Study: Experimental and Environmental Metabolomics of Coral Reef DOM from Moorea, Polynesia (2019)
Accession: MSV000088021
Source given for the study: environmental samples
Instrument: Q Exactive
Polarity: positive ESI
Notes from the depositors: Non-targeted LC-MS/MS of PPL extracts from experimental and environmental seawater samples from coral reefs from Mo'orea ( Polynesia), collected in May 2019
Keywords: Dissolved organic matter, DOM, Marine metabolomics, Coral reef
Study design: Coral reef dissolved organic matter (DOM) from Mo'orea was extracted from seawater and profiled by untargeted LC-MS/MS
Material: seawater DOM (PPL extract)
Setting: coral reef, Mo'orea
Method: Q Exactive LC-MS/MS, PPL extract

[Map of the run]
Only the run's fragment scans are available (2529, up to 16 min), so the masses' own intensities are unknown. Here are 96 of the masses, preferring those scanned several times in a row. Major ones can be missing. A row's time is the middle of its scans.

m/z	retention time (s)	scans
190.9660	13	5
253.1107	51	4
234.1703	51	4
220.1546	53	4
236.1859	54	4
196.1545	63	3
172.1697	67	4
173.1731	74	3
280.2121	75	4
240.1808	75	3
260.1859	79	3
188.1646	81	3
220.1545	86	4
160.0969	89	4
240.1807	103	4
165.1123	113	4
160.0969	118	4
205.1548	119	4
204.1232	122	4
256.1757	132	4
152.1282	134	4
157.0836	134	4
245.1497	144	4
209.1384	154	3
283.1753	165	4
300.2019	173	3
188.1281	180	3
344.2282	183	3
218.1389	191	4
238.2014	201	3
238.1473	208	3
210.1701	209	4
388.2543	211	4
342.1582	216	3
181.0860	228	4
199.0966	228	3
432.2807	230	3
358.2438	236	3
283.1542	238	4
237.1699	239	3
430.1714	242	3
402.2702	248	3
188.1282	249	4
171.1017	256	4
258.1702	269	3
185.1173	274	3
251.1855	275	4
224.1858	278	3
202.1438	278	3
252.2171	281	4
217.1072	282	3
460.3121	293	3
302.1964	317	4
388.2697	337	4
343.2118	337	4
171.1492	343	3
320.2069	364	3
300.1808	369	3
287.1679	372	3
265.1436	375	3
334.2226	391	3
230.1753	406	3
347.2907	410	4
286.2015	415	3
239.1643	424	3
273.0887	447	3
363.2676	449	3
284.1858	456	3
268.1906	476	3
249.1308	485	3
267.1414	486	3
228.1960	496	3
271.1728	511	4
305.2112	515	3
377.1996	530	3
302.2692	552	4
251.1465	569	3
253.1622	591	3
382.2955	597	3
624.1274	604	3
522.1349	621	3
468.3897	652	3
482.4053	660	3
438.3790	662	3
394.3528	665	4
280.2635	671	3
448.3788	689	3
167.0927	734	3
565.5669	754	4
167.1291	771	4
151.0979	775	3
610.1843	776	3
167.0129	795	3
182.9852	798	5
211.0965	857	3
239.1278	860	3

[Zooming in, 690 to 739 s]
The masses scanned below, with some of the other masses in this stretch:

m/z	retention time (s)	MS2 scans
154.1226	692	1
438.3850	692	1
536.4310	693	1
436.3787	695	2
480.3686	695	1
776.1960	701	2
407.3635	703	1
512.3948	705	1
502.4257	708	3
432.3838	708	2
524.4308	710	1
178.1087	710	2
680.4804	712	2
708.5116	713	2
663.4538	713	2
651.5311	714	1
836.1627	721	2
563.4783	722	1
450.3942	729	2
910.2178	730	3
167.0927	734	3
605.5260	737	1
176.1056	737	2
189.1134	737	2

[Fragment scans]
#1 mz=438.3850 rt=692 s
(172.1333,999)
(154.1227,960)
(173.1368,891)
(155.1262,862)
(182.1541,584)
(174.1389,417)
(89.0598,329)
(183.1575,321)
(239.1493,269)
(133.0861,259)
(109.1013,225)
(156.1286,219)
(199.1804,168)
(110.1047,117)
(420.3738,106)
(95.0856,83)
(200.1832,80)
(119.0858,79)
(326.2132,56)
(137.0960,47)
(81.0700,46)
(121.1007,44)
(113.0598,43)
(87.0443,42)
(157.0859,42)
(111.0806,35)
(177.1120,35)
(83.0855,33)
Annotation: Losses from the precursor: H2O to 420.3738. Fragments with one fitting formula: 172.1333 C9H18NO2+, 154.1227 C9H16NO+, 133.0861 C6H13O3+, 119.0858 C9H11+, 109.1013 C8H13+, 95.0856 C7H11+, 89.0598 C4H9O2+. Commonly read as 133.0861 (polyethylene glycol unit), 89.0598 (polyethylene glycol unit), though other structures fit. No confident formula. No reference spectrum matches.

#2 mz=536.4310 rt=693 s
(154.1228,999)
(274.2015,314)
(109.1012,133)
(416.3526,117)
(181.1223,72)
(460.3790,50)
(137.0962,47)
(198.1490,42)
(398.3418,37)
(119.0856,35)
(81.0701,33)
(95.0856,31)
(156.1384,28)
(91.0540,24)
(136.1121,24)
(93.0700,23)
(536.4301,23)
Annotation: Ion formula C32H58NO5+; adduct and structure open.
Assigned peaks: 536.4301 precursor; 460.3790 C29H50NO3+; 416.3526 C27H46NO2+; 274.2015 C14H28NO4+; 198.1490 C11H20NO2+; 181.1223 C11H17O2+; 154.1228 C9H16NO+; 137.0962 C9H13O+; 109.1012 C8H13+

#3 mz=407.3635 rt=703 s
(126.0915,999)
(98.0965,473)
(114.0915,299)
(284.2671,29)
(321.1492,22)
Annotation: Ion formula C25H47N2O2+; adduct and structure open.
Assigned peaks: 126.0915 C7H12NO+; 114.0915 C6H12NO+; 98.0965 C6H12N+

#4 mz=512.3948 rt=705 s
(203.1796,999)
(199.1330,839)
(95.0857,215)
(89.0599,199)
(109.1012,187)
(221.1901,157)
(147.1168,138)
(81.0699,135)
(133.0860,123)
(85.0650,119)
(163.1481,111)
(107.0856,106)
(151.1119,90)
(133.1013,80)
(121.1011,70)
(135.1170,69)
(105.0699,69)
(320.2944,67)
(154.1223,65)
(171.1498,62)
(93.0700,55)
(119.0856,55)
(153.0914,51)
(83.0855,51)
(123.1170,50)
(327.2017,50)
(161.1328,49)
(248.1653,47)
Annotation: Ion C29H54NO6+, likely [M+NH4]+ of C29H50O6; structure open.
Assigned peaks: 320.2944 C21H38NO+; 248.1653 C15H22NO2+; 221.1901 C15H25O+; 203.1796 C15H23+; 199.1330 C11H19O3+; 163.1481 C12H19+; 161.1328 C12H17+; 154.1223 C9H16NO+; 153.0914 C9H13O2+; 151.1119 C10H15O+; 147.1168 C11H15+; 135.1170 C10H15+; 133.1013 C10H13+; 123.1170 C9H15+; 119.0856 C9H11+; 109.1012 C8H13+; 107.0856 C8H11+; 105.0699 C8H9+; 95.0857 C7H11+; 93.0700 C7H9+; 85.0650 C5H9O+; 83.0855 C6H11+; 81.0699 C6H9+

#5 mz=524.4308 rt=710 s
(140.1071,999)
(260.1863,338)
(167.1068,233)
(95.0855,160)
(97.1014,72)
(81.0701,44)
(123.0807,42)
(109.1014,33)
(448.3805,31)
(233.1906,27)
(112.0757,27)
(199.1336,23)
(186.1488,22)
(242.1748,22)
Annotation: Ion C31H58NO5+, likely [M+H]+ of C31H57NO5; structure open.
Assigned peaks: 260.1863 C13H26NO4+; 167.1068 C10H15O2+; 140.1071 C8H14NO+; 123.0807 C8H11O+; 97.1014 C7H13+; 95.0855 C7H11+; 81.0701 C6H9+

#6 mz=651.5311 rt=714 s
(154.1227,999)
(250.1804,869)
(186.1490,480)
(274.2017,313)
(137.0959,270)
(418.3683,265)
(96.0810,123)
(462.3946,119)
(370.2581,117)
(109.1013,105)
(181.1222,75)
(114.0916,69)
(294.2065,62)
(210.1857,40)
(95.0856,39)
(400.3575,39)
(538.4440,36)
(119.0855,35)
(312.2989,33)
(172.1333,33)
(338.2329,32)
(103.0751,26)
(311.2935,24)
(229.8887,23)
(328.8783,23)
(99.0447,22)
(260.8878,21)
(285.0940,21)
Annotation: Ion formula probably C38H71N2O6+.
Assigned peaks: 462.3946 C29H52NO3+; 418.3683 C27H48NO2+; 370.2581 C20H36NO5+; 294.2065 C17H28NO3+; 274.2017 C14H28NO4+; 250.1804 C15H24NO2+; 210.1857 C13H24NO+; 186.1490 C10H20NO2+; 181.1222 C11H17O2+; 154.1227 C9H16NO+; 137.0959 C9H13O+; 114.0916 C6H12NO+; 109.1013 C8H13+; 96.0810 C6H10N+

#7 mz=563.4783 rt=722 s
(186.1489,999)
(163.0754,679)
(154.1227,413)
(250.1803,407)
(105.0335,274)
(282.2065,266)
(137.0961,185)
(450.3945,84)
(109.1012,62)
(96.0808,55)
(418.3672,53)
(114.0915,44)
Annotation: Ion formula probably C34H63N2O4+.
Assigned peaks: 450.3945 C28H52NO3+; 418.3672 C27H48NO2+; 282.2065 C16H28NO3+; 250.1803 C15H24NO2+; 186.1489 C10H20NO2+; 163.0754 C10H11O2+; 154.1227 C9H16NO+; 137.0961 C9H13O+; 114.0915 C6H12NO+; 109.1012 C8H13+; 105.0335 C7H5O+; 96.0808 C6H10N+

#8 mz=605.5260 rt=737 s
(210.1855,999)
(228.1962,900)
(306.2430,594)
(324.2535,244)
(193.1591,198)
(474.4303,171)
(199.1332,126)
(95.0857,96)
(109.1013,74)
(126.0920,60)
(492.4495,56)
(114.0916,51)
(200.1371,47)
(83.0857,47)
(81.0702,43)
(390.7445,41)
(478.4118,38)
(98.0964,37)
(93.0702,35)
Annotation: Tentative formulas, best first: C37H69N2O4+, score 0.85. Assuming C37H69N2O4+: fragment formulas: 474.4303 C31H56NO2+, 324.2535 C19H34NO3+, 306.2430 C19H32NO2+, 228.1962 C13H26NO2+, 210.1855 C13H24NO+, 199.1332 C11H19O3+, 193.1591 C13H21O+, 126.0920 C7H12NO+, 114.0916 C6H12NO+, 109.1013 C8H13+, 95.0857 C7H11+, 83.0857 C6H11+, 81.0702 C6H9+. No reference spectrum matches.

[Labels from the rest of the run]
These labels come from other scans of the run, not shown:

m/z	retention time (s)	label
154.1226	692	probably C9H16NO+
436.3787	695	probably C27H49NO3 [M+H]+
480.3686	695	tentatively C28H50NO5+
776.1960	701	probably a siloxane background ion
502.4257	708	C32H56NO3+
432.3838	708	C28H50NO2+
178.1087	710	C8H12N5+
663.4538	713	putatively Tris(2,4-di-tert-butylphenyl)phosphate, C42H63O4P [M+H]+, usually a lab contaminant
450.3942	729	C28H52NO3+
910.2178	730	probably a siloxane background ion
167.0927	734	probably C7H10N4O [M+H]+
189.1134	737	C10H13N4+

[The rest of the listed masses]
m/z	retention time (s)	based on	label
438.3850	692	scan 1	not assigned
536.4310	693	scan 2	C32H58NO5+
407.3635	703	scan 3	C25H47N2O2+
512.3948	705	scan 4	probably C29H50O6 [M+NH4]+
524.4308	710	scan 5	probably C31H57NO5 [M+H]+
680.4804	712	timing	probably [M+NH4]+ of the molecule that gives 663.4538 (putatively Tris(2,4-di-tert-butylphenyl)phosphate), usually a lab contaminant
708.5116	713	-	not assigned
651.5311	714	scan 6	tentatively C38H71N2O6+
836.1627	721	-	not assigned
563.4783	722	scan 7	tentatively C34H63N2O4+
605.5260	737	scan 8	not assigned
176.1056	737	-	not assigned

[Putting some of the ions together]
- At 713 s, 2 masses probably come from one molecule, putatively Tris(2,4-di-tert-butylphenyl)phosphate (C42H63O4P), usually a lab contaminant: 663.4538 [M+H]+ and 680.4804 [M+NH4]+.